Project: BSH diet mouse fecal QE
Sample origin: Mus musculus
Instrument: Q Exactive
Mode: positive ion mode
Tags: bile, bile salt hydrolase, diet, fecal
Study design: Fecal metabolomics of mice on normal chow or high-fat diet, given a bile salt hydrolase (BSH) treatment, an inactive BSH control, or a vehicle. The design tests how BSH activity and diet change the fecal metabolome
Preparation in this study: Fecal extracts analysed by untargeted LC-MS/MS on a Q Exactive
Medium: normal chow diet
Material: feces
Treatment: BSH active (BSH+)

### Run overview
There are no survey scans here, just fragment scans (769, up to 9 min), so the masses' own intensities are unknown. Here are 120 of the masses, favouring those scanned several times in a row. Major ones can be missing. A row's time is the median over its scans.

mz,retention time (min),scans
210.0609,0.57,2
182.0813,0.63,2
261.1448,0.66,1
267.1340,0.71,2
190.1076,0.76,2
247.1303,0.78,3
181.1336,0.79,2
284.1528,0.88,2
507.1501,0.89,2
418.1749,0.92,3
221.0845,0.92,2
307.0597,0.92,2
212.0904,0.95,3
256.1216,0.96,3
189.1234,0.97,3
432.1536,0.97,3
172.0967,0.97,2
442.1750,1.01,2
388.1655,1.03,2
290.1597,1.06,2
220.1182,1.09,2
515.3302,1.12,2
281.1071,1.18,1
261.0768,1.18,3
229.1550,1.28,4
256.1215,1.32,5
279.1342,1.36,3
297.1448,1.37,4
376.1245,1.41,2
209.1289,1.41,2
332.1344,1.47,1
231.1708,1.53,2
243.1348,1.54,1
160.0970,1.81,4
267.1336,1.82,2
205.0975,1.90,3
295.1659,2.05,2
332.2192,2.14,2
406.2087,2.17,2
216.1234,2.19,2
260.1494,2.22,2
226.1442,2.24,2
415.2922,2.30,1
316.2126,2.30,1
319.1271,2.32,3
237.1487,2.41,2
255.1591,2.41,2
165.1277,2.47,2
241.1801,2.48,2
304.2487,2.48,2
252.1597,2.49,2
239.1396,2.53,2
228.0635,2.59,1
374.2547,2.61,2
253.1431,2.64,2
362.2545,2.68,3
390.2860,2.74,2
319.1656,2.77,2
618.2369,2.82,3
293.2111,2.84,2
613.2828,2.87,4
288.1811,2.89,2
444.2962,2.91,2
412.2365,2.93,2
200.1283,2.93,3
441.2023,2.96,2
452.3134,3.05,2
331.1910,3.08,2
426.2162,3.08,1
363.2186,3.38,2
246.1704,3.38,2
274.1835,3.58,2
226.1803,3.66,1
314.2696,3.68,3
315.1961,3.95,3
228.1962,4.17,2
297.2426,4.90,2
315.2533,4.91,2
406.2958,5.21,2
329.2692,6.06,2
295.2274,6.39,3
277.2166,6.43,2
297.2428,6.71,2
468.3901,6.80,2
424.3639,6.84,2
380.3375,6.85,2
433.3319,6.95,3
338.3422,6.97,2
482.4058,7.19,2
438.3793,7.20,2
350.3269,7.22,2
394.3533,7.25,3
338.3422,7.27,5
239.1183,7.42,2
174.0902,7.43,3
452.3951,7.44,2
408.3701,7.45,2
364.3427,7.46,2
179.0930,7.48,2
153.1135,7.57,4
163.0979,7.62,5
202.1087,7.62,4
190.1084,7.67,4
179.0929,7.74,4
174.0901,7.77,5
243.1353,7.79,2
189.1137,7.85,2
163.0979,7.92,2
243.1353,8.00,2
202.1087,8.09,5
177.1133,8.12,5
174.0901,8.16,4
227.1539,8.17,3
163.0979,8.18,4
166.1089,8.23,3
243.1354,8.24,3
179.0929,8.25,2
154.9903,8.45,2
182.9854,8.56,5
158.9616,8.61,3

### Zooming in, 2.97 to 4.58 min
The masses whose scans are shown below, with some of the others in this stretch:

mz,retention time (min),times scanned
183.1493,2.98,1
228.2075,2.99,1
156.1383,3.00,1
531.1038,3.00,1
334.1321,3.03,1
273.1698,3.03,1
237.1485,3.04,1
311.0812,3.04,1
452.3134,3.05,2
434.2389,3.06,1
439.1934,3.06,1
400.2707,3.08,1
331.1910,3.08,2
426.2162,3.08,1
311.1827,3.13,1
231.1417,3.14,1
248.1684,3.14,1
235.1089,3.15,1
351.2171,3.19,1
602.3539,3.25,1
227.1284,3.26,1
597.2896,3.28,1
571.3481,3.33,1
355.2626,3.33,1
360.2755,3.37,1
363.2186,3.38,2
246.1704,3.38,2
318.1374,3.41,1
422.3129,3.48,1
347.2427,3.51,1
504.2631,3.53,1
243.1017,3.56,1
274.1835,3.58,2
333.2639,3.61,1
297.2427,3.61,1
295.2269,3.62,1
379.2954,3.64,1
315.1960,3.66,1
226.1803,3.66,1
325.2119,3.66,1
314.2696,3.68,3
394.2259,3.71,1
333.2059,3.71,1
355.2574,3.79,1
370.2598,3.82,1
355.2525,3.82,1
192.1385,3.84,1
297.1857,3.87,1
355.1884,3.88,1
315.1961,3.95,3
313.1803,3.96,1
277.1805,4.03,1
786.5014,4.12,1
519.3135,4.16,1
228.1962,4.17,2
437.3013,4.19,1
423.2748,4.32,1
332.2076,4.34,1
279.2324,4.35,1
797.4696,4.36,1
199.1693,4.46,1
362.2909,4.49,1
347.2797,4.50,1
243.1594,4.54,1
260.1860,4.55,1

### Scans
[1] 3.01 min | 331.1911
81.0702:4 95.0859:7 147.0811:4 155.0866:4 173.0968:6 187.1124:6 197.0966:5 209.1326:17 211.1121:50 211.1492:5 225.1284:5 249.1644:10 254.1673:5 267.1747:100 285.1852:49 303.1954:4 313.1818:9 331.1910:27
Tentatively 15-Hydroxy-7-oxodehydroabietic acid, CC(C)(O)c1ccc2c(c1)C(=O)CC1C(C)(C(=O)O)CCCC21C or a related isomer (C20H26O4, [M+H]+). Confidence 0.66. Class: Prenol lipids.
Chance of each structure for C20H26O4 [M+H]+:
- 15-Hydroxy-7-oxodehydroabietic acid, CC(C)(O)c1ccc2c(c1)C(=O)CC1C(C)(C(=O)O)CCCC21C, p=0.24
- C=C(CO)c1ccc2c(c1)C(O)CC1C(C)(C(=O)O)CCCC21C, p=0.12
- something else, p=0.64
Peak assignments:
- m/z 81.0702 C6H9+
- m/z 95.0859 C7H11+
- m/z 173.0968 C12H13O+
- m/z 187.1124 C13H15O+
- m/z 197.0966 C14H13O+
- m/z 209.1326 C16H17+
- m/z 211.1121 C15H15O+
- m/z 211.1492 C16H19+
- m/z 225.1284 C16H17O+
- m/z 249.1644 C19H21+
- m/z 267.1747 C19H23O+ loss of CH2O2 + H2O
- m/z 285.1852 C19H25O2+ loss of CH2O2
- m/z 303.1954 C19H27O3+ loss of CO
- m/z 331.1910 C20H27O4+ precursor

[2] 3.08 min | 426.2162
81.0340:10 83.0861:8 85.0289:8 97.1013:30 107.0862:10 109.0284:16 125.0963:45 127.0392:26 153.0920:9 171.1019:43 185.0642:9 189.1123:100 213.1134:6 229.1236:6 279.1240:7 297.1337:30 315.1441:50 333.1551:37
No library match. Candidate ion formulas, none certain: C18H36NO8S+, score 0.37. Small ions: 171.1019 C9H15O3+, 127.0392 C6H7O3+, 125.0963 C8H13O+, 109.0284 C6H5O2+, 107.0862 C8H11+, 97.1013 C7H13+, 85.0289 C4H5O2+, 83.0861 C6H11+, 81.0340 C5H5O+.

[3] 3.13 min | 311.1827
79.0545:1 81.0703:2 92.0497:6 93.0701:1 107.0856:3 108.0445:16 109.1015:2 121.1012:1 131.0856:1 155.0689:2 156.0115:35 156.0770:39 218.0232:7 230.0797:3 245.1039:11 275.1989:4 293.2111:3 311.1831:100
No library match. No confident formula. Small ions: 156.0770 C6H10N3O2+, 108.0445 C6H6NO+, 107.0856 C8H11+, 92.0497 C6H6N+.

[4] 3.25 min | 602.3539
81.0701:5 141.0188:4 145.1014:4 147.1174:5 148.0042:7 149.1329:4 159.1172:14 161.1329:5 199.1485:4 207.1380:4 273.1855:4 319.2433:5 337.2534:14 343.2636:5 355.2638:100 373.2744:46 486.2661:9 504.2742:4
Composition C30H52NO11+; not identified further. Much of the strong signal is not assigned to this ion.

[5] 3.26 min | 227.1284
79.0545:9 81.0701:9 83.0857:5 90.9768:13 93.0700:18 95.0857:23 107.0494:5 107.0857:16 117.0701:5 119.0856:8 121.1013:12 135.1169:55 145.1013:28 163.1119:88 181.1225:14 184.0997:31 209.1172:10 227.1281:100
C12H19O4+; most likely C12H18O4 as [M+H]+. No structure assigned. Confidence 0.90.
Peak assignments:
- m/z 79.0545 C6H7+
- m/z 81.0701 C6H9+
- m/z 83.0857 C6H11+
- m/z 93.0700 C7H9+
- m/z 95.0857 C7H11+
- m/z 107.0494 C7H7O+
- m/z 107.0857 C8H11+
- m/z 117.0701 C9H9+
- m/z 119.0856 C9H11+
- m/z 121.1013 C9H13+
- m/z 135.1169 C10H15+ loss of C2H4O4
- m/z 145.1013 C11H13+
- m/z 163.1119 C11H15O+ loss of CH2O2 + H2O
- m/z 181.1225 C11H17O2+ loss of CH2O2
- m/z 209.1172 C12H17O3+ loss of H2O
- m/z 227.1281 C12H19O4+ precursor

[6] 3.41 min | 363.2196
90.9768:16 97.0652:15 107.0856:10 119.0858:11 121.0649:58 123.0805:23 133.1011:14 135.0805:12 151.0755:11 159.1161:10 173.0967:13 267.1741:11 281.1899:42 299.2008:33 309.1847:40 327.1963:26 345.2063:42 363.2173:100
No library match. No confident formula. Small ions: 135.0805 C9H11O+, 133.1011 C10H13+, 123.0805 C8H11O+, 121.0649 C8H9O+, 119.0858 C9H11+, 107.0856 C8H11+, 97.0652 C6H9O+.

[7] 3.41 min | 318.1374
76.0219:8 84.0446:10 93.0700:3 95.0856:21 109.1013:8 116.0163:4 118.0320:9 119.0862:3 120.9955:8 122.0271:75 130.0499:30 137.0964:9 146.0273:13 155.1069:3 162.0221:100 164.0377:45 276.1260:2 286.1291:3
Best ion formula, uncertain: C14H24NO5S+. Confidence 0.53.
Peak assignments:
- m/z 76.0219 C2H6NS+
- m/z 84.0446 C4H6NO+
- m/z 95.0856 C7H11+
- m/z 109.1013 C8H13+
- m/z 116.0163 C4H6NOS+
- m/z 118.0320 C4H8NOS+
- m/z 120.9955 C3H5O3S+
- m/z 122.0271 C3H8NO2S+
- m/z 130.0499 C5H8NO3+
- m/z 137.0964 C9H13O+
- m/z 146.0273 C5H8NO2S+
- m/z 162.0221 C5H8NO3S+
- m/z 164.0377 C5H10NO3S+

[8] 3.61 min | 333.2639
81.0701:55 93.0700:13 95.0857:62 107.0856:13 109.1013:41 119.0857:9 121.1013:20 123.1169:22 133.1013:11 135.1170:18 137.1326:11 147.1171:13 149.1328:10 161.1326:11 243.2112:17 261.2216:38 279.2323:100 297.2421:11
C18H37O5+; most likely C18H36O5 as [M+H]+. No structure assigned. Confidence 1.00.
Peak assignments:
- m/z 81.0701 C6H9+
- m/z 93.0700 C7H9+
- m/z 95.0857 C7H11+
- m/z 107.0856 C8H11+
- m/z 109.1013 C8H13+
- m/z 119.0857 C9H11+
- m/z 121.1013 C9H13+
- m/z 123.1169 C9H15+
- m/z 133.1013 C10H13+
- m/z 135.1170 C10H15+
- m/z 137.1326 C10H17+
- m/z 147.1171 C11H15+
- m/z 149.1328 C11H17+
- m/z 161.1326 C12H17+
- m/z 243.2112 C18H27+
- m/z 261.2216 C18H29O+
- m/z 279.2323 C18H31O2+ loss of 3 H2O
- m/z 297.2421 C18H33O3+ loss of 2 H2O

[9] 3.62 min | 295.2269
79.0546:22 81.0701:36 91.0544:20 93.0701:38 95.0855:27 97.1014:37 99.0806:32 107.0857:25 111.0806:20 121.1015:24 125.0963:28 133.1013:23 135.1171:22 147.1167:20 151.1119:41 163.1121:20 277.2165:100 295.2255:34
Composition C18H31O3+; not identified further. Confidence 1.00.
Peak assignments:
- m/z 79.0546 C6H7+
- m/z 81.0701 C6H9+
- m/z 91.0544 C7H7+
- m/z 93.0701 C7H9+
- m/z 95.0855 C7H11+
- m/z 97.1014 C7H13+
- m/z 99.0806 C6H11O+
- m/z 107.0857 C8H11+
- m/z 111.0806 C7H11O+
- m/z 121.1015 C9H13+
- m/z 125.0963 C8H13O+
- m/z 133.1013 C10H13+
- m/z 135.1171 C10H15+
- m/z 147.1167 C11H15+
- m/z 151.1119 C10H15O+
- m/z 163.1121 C11H15O+
- m/z 277.2165 C18H29O2+ loss of H2O
- m/z 295.2255 C18H31O3+ precursor

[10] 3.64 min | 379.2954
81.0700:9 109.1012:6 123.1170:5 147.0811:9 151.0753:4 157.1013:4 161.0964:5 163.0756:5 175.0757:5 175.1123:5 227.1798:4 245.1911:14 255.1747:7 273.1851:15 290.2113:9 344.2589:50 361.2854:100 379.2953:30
C22H39N2O3+; most likely C22H38N2O3 as [M+H]+. No structure assigned. Confidence 0.90.
Peak assignments:
- m/z 81.0700 C6H9+
- m/z 109.1012 C8H13+
- m/z 123.1170 C9H15+
- m/z 147.0811 C10H11O+
- m/z 151.0753 C9H11O2+
- m/z 161.0964 C11H13O+
- m/z 163.0756 C10H11O2+
- m/z 175.0757 C11H11O2+
- m/z 175.1123 C12H15O+
- m/z 245.1911 C17H25O+
- m/z 290.2113 C18H28NO2+ loss of C4H11NO
- m/z 344.2589 C22H34NO2+ loss of H2O + NH3
- m/z 361.2854 C22H37N2O2+ loss of H2O
- m/z 379.2953 C22H39N2O3+ precursor

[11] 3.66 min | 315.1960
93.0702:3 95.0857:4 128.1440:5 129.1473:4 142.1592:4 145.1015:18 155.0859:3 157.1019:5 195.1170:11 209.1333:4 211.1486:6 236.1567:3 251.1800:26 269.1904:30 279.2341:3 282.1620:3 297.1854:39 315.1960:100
Composition C20H27O3+; not identified further. Confidence 1.00. Class: Prenol lipids.
Peak assignments:
- m/z 93.0702 C7H9+
- m/z 95.0857 C7H11+
- m/z 145.1015 C11H13+
- m/z 155.0859 C12H11+
- m/z 157.1019 C12H13+
- m/z 195.1170 C15H15+
- m/z 209.1333 C16H17+
- m/z 211.1486 C16H19+
- m/z 251.1800 C19H23+ loss of CH2O2 + H2O
- m/z 269.1904 C19H25O+ loss of CH2O2
- m/z 297.1854 C20H25O2+ loss of H2O
- m/z 315.1960 C20H27O3+ precursor

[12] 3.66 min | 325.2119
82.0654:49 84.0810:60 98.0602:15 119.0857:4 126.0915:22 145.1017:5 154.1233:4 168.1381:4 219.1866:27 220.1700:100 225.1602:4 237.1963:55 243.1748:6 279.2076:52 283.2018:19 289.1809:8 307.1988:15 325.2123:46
Composition C17H29N2O4+; not identified further. Confidence 0.94. Class: Carboxylic acids and derivatives.
Peak assignments:
- m/z 82.0654 C5H8N+
- m/z 84.0810 C5H10N+
- m/z 98.0602 C5H8NO+
- m/z 119.0857 C9H11+
- m/z 126.0915 C7H12NO+
- m/z 145.1017 C11H13+
- m/z 154.1233 C9H16NO+
- m/z 168.1381 C10H18NO+
- m/z 219.1866 C14H23N2+
- m/z 220.1700 C14H22NO+
- m/z 225.1602 C12H21N2O2+
- m/z 237.1963 C14H25N2O+ loss of C3H4O3
- m/z 279.2076 C16H27N2O2+ loss of CH2O2
- m/z 283.2018 C15H27N2O3+ loss of C2H2O
- m/z 325.2123 C17H29N2O4+ precursor

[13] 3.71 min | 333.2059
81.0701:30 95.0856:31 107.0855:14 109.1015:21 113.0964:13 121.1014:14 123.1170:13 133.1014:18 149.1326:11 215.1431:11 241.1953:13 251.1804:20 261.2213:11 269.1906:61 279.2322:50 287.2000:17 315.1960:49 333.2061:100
Composition C20H29O4+; not identified further. This ion alone may not settle the call. Confidence 0.92.
Peak assignments:
- m/z 81.0701 C6H9+
- m/z 95.0856 C7H11+
- m/z 107.0855 C8H11+
- m/z 109.1015 C8H13+
- m/z 113.0964 C7H13O+
- m/z 121.1014 C9H13+
- m/z 123.1170 C9H15+
- m/z 133.1014 C10H13+
- m/z 149.1326 C11H17+
- m/z 215.1431 C15H19O+
- m/z 241.1953 C18H25+ loss of C2H4O4
- m/z 251.1804 C19H23+
- m/z 261.2213 C18H29O+ loss of C2O3
- m/z 269.1906 C19H25O+ loss of CH2O2 + H2O
- m/z 287.2000 C19H27O2+ loss of CH2O2
- m/z 315.1960 C20H27O3+ loss of H2O
- m/z 333.2061 C20H29O4+ precursor

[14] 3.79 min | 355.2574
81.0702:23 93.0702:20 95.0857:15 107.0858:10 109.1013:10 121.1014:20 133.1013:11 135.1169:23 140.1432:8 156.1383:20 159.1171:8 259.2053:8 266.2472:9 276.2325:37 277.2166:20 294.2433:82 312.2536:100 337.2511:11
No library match. No confident formula. Small ions: 156.1383 C9H18NO+, 140.1432 C9H18N+, 135.1169 C10H15+, 133.1013 C10H13+, 121.1014 C9H13+, 109.1013 C8H13+, 107.0858 C8H11+, 95.0857 C7H11+, 93.0702 C7H9+, 81.0702 C6H9+.

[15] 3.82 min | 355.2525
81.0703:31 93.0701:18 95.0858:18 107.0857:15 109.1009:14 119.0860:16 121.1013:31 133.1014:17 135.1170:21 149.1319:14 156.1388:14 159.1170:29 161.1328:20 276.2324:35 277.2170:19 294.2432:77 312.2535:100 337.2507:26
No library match. No confident formula. Small ions: 161.1328 C12H17+, 156.1388 C9H18NO+, 135.1170 C10H15+, 133.1014 C10H13+, 121.1013 C9H13+, 119.0860 C9H11+, 109.1009 C8H13+, 107.0857 C8H11+, 95.0858 C7H11+, 93.0701 C7H9+, 81.0703 C6H9+.

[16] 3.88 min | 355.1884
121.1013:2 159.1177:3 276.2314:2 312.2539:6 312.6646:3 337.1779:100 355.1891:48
C20H28NaO4+; most likely C20H28O4 as [M+Na]+. No structure assigned. Confidence 0.95.
Peak assignments:
- m/z 337.1779 C20H26NaO3+ loss of H2O
- m/z 355.1891 C20H28NaO4+ precursor

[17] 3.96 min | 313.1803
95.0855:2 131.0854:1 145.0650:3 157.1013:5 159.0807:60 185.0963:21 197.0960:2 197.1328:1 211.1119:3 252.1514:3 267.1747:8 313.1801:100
Composition C20H25O3+; not identified further. Confidence 1.00. Class: Prenol lipids.
Peak assignments:
- m/z 145.0650 C10H9O+
- m/z 157.1013 C12H13+
- m/z 159.0807 C11H11O+
- m/z 185.0963 C13H13O+
- m/z 197.0960 C14H13O+
- m/z 211.1119 C15H15O+
- m/z 267.1747 C19H23O+ loss of CH2O2
- m/z 313.1801 C20H25O3+ precursor

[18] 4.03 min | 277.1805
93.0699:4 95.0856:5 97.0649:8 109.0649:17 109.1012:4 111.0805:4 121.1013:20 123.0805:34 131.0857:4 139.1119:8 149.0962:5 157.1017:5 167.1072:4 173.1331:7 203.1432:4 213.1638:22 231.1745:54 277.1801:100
Composition C17H25O3+; not identified further. Confidence 1.00.
Chance of each structure for C17H24O3 [M+H]+:
- 13-Keto-8(14)-Podocarpen-18-oic acid, CC1(C(=O)O)CCCC2(C)C3CCC(=O)C=C3CCC12, p=0.44
- something else, p=0.56
Peak assignments:
- m/z 93.0699 C7H9+
- m/z 95.0856 C7H11+
- m/z 97.0649 C6H9O+
- m/z 109.0649 C7H9O+
- m/z 109.1012 C8H13+
- m/z 111.0805 C7H11O+
- m/z 121.1013 C9H13+
- m/z 123.0805 C8H11O+
- m/z 131.0857 C10H11+
- m/z 139.1119 C9H15O+
- m/z 149.0962 C10H13O+
- m/z 157.1017 C12H13+
- m/z 167.1072 C10H15O2+
- m/z 173.1331 C13H17+
- m/z 203.1432 C14H19O+ loss of C3H6O2
- m/z 213.1638 C16H21+ loss of CH2O2 + H2O
- m/z 231.1745 C16H23O+ loss of CH2O2
- m/z 277.1801 C17H25O3+ precursor

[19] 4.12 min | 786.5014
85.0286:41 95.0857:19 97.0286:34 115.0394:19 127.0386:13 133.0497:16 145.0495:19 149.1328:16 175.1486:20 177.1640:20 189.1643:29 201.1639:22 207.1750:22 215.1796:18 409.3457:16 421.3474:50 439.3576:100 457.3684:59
C41H72NO13+; most likely C41H68O13 as [M+NH4]+. No structure assigned. Confidence 0.97.
Peak assignments:
- m/z 85.0286 C4H5O2+
- m/z 95.0857 C7H11+
- m/z 97.0286 C5H5O2+
- m/z 115.0394 C5H7O3+
- m/z 127.0386 C6H7O3+
- m/z 133.0497 C5H9O4+
- m/z 145.0495 C6H9O4+
- m/z 149.1328 C11H17+
- m/z 175.1486 C13H19+
- m/z 177.1640 C13H21+
- m/z 189.1643 C14H21+
- m/z 201.1639 C15H21+
- m/z 207.1750 C14H23O+
- m/z 215.1796 C16H23+
- m/z 409.3457 C29H45O+
- m/z 421.3474 C30H45O+
- m/z 439.3576 C30H47O2+
- m/z 457.3684 C30H49O3+

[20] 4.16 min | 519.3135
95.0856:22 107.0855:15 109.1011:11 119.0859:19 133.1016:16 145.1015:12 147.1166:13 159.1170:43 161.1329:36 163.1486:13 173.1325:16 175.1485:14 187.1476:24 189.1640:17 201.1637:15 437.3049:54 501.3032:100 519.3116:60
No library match. Candidate ion formulas, none certain: C30H47O5S+, score 0.89. Under C30H47O5S+: assigned ions: 501.3032 C30H45O4S+, 437.3049 C29H41O3+, 201.1637 C15H21+, 189.1640 C14H21+, 187.1476 C14H19+, 175.1485 C13H19+, 173.1325 C13H17+, 163.1486 C12H19+, 161.1329 C12H17+, 159.1170 C12H15+, 147.1166 C11H15+, 145.1015 C11H13+, 133.1016 C10H13+, 119.0859 C9H11+, 109.1011 C8H13+, 107.0855 C8H11+, 95.0856 C7H11+. Neutral losses: H2O to 501.3032.

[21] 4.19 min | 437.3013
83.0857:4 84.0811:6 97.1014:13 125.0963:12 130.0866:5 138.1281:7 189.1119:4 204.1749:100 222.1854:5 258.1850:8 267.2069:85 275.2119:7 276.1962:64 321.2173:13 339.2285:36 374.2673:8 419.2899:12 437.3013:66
Best ion formula, uncertain: C24H41N2O5+. Confidence 0.64.
Peak assignments:
- m/z 83.0857 C6H11+
- m/z 84.0811 C5H10N+
- m/z 97.1014 C7H13+
- m/z 125.0963 C8H13O+
- m/z 130.0866 C6H12NO2+
- m/z 138.1281 C9H16N+
- m/z 189.1119 C9H17O4+
- m/z 204.1749 C14H22N+
- m/z 222.1854 C14H24NO+
- m/z 258.1850 C17H24NO+
- m/z 267.2069 C15H27N2O2+
- m/z 275.2119 C17H27N2O+
- m/z 276.1962 C17H26NO2+
- m/z 321.2173 C18H29N2O3+
- m/z 339.2285 C18H31N2O4+ loss of C6H10O
- m/z 419.2899 C24H39N2O4+ loss of H2O
- m/z 437.3013 C24H41N2O5+ precursor

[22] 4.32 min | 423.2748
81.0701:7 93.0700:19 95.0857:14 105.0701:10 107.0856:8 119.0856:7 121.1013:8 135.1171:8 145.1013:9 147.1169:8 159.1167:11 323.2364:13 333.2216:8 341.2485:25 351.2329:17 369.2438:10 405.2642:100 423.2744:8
C24H39O6+; most likely C24H38O6 as [M+H]+. No structure assigned. Confidence 0.93.
Peak assignments:
- m/z 81.0701 C6H9+
- m/z 93.0700 C7H9+
- m/z 95.0857 C7H11+
- m/z 105.0701 C8H9+
- m/z 107.0856 C8H11+
- m/z 119.0856 C9H11+
- m/z 121.1013 C9H13+
- m/z 135.1171 C10H15+
- m/z 145.1013 C11H13+
- m/z 147.1169 C11H15+
- m/z 159.1167 C12H15+
- m/z 323.2364 C23H31O+
- m/z 333.2216 C24H29O+
- m/z 341.2485 C23H33O2+
- m/z 351.2329 C24H31O2+
- m/z 369.2438 C24H33O3+ loss of 3 H2O
- m/z 405.2642 C24H37O5+ loss of H2O
- m/z 423.2744 C24H39O6+ precursor

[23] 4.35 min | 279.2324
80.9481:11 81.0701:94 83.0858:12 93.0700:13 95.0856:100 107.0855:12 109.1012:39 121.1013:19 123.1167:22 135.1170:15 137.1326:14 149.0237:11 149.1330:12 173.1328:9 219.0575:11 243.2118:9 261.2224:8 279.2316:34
Tentative: FA 18:3 (C18H30O2, [M+H]+). Double-bond position and branching are not determined. (fatty acid).
Peak assignments:
- m/z 81.0701 C6H9+
- m/z 83.0858 C6H11+
- m/z 93.0700 C7H9+
- m/z 95.0856 C7H11+
- m/z 107.0855 C8H11+
- m/z 109.1012 C8H13+
- m/z 121.1013 C9H13+
- m/z 123.1167 C9H15+
- m/z 135.1170 C10H15+
- m/z 137.1326 C10H17+
- m/z 149.1330 C11H17+
- m/z 261.2224 C18H29O+ loss of H2O
- m/z 279.2316 C18H31O2+ precursor

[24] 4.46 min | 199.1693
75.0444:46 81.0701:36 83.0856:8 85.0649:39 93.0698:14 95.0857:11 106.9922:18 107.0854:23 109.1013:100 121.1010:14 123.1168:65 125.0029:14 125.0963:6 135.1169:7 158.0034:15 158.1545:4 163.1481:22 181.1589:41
C12H23O2+; most likely C12H22O2 as [M+H]+. No structure assigned. Confidence 0.96.
Peak assignments:
- m/z 75.0444 C3H7O2+
- m/z 81.0701 C6H9+
- m/z 83.0856 C6H11+
- m/z 85.0649 C5H9O+
- m/z 93.0698 C7H9+
- m/z 95.0857 C7H11+
- m/z 107.0854 C8H11+
- m/z 109.1013 C8H13+ loss of C4H10O2
- m/z 121.1010 C9H13+
- m/z 123.1168 C9H15+ loss of C3H8O2
- m/z 125.0963 C8H13O+ loss of C4H10O
- m/z 135.1169 C10H15+
- m/z 163.1481 C12H19+ loss of 2 H2O
- m/z 181.1589 C12H21O+ loss of H2O

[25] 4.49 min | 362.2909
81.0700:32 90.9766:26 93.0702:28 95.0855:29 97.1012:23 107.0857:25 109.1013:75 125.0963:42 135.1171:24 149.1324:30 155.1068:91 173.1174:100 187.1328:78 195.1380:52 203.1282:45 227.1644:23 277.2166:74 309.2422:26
C19H40NO5+; most likely C19H36O5 as [M+NH4]+. No structure assigned. Confidence 0.95. Class: Fatty Acyls.
Peak assignments:
- m/z 81.0700 C6H9+
- m/z 93.0702 C7H9+
- m/z 95.0855 C7H11+
- m/z 97.1012 C7H13+
- m/z 107.0857 C8H11+
- m/z 109.1013 C8H13+
- m/z 125.0963 C8H13O+
- m/z 135.1171 C10H15+
- m/z 149.1324 C11H17+
- m/z 155.1068 C9H15O2+
- m/z 173.1174 C9H17O3+
- m/z 187.1328 C10H19O3+
- m/z 195.1380 C12H19O2+
- m/z 203.1282 C10H19O4+
- m/z 277.2166 C18H29O2+
- m/z 309.2422 C19H33O3+ loss of 2 H2O + NH3

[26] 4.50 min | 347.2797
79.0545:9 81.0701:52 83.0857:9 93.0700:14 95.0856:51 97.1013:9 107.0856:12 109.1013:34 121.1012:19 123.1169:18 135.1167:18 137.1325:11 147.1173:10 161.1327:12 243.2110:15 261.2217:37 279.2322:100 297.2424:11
C19H39O5+; most likely C19H38O5 as [M+H]+. No structure assigned. Confidence 1.00. Class: Fatty Acyls.
Chance of each structure for C19H38O5 [M+H]+:
- methyl 9,10,18-trihydroxyoctadecanoate, COC(=O)CCCCCCCC(O)C(O)CCCCCCCCO, p=0.04
- 9,18-dihydroxy-10-methoxyoctadecanoic acid, COC(CCCCCCCCO)C(O)CCCCCCCC(=O)O, p=0.04
- 10,18-dihydroxy-9-methoxyoctadecanoic acid, COC(CCCCCCCC(=O)O)C(O)CCCCCCCCO, p=0.04
- something else, p=0.88
Peak assignments:
- m/z 79.0545 C6H7+
- m/z 81.0701 C6H9+
- m/z 83.0857 C6H11+
- m/z 93.0700 C7H9+
- m/z 95.0856 C7H11+
- m/z 97.1013 C7H13+
- m/z 107.0856 C8H11+
- m/z 109.1013 C8H13+
- m/z 121.1012 C9H13+
- m/z 123.1169 C9H15+
- m/z 135.1167 C10H15+
- m/z 137.1325 C10H17+
- m/z 147.1173 C11H15+
- m/z 161.1327 C12H17+
- m/z 243.2110 C18H27+
- m/z 261.2217 C18H29O+
- m/z 279.2322 C18H31O2+
- m/z 297.2424 C18H33O3+

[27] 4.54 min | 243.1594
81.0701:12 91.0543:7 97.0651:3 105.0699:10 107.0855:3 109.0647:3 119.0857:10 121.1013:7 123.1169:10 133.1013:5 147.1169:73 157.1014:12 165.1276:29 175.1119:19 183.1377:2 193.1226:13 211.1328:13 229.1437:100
A weak lead: FA 12:2;O2 methyl ester, C13H22O4, [M+H]+. Confidence 0.55.
Peak assignments:
- m/z 81.0701 C6H9+
- m/z 91.0543 C7H7+
- m/z 105.0699 C8H9+
- m/z 119.0857 C9H11+
- m/z 121.1013 C9H13+
- m/z 123.1169 C9H15+
- m/z 133.1013 C10H13+
- m/z 147.1169 C11H15+
- m/z 157.1014 C12H13+
- m/z 165.1276 C11H17O+ loss of C2H6O3
- m/z 175.1119 C12H15O+
- m/z 193.1226 C12H17O2+
- m/z 211.1328 C12H19O3+ loss of CH4O
- m/z 229.1437 C12H21O4+ loss of CH2

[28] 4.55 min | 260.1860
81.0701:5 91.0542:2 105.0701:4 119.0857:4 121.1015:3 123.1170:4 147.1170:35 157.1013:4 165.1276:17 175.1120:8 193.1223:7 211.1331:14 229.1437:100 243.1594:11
Elutes with scan 27, and together they fit one molecule, C13H22O4, as [M+H]+ there and [M+NH4]+ here. So this ion is probably C13H26NO4+.
Peak assignments:
- m/z 81.0701 C6H9+
- m/z 147.1170 C11H15+
- m/z 157.1013 C12H13+
- m/z 165.1276 C11H17O+
- m/z 175.1120 C12H15O+
- m/z 193.1223 C12H17O2+
- m/z 211.1331 C12H19O3+
- m/z 229.1437 C12H21O4+ loss of CH5N
- m/z 243.1594 C13H23O4+ loss of NH3

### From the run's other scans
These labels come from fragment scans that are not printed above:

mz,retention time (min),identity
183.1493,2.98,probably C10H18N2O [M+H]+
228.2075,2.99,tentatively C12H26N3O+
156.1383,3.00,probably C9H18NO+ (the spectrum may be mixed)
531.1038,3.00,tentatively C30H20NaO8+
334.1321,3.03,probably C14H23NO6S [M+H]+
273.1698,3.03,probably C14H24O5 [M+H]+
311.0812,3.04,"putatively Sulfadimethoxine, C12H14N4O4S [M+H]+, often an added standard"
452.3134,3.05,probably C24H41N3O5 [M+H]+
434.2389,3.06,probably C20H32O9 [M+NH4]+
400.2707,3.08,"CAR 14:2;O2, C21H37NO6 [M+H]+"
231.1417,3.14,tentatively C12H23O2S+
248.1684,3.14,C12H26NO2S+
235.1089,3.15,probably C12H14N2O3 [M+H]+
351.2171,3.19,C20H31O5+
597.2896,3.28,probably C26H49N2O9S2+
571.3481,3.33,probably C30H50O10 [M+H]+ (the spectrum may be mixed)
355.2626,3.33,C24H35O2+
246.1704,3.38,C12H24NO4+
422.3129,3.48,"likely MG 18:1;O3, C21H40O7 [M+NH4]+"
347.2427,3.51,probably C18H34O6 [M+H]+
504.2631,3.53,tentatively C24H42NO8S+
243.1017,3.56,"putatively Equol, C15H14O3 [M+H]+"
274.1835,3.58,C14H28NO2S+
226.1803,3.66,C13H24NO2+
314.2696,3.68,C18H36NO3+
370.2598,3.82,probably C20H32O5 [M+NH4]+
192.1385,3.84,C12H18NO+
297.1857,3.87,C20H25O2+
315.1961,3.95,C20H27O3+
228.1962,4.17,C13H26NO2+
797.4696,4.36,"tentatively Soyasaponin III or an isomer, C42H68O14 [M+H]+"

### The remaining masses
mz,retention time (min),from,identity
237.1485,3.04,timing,probably [M+H-2H2O]+ of the molecule that gives 273.1698 (C14H24O5)
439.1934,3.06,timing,probably [M+Na]+ of the molecule that gives 434.2389 (C20H32O9)
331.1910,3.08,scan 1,"tentatively 15-Hydroxy-7-oxodehydroabietic acid or an isomer, C20H26O4 [M+H]+"
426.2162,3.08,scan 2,not assigned
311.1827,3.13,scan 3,not assigned
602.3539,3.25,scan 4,probably C30H52NO11+ (the spectrum may be mixed)
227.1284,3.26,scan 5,probably C12H18O4 [M+H]+
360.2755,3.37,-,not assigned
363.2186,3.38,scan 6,not assigned
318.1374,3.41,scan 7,tentatively C14H24NO5S+
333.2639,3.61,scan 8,probably C18H36O5 [M+H]+
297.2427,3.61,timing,probably [M+H-2H2O]+ of the molecule that gives 333.2639 (C18H36O5)
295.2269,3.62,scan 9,C18H31O3+
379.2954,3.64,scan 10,probably C22H38N2O3 [M+H]+
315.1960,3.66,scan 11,C20H27O3+
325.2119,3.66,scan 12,C17H29N2O4+
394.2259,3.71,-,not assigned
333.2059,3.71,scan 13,probably C20H29O4+
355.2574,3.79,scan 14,not assigned
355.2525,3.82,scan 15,not assigned
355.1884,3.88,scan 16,probably C20H28O4 [M+Na]+
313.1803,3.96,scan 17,C20H25O3+
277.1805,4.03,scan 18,C17H25O3+
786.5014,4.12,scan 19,probably C41H68O13 [M+NH4]+
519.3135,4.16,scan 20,not assigned
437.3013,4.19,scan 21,tentatively C24H41N2O5+
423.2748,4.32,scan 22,probably C24H38O6 [M+H]+
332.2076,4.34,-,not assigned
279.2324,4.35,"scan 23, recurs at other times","tentatively FA 18:3 or an isomer, C18H30O2 [M+H]+ (perhaps background, or a peak's tail)"
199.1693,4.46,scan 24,probably C12H22O2 [M+H]+
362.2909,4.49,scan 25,probably C19H36O5 [M+NH4]+
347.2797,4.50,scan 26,probably C19H38O5 [M+H]+
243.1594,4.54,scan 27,"tentatively FA 12:2;O2 methyl ester, C13H22O4 [M+H]+"
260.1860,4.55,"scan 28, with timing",probably [M+NH4]+ of the molecule that gives 243.1594 (tentatively FA 12:2;O2 methyl ester)

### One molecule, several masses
- At 3.03 min, 2 masses probably come from one molecule, C14H24O5: 273.1698 [M+H]+ and 237.1485 [M+H-2H2O]+.
- At 3.06 min, 2 masses probably come from one molecule, C20H32O9: 434.2389 [M+NH4]+ and 439.1934 [M+Na]+.
- At 3.61 min, 2 masses probably come from one molecule, C18H36O5: 333.2639 [M+H]+ and 297.2427 [M+H-2H2O]+.
- At 4.54 min, 2 masses probably come from one molecule, tentatively FA 12:2;O2 methyl ester (C13H22O4): 243.1594 [M+H]+ and 260.1860 [M+NH4]+.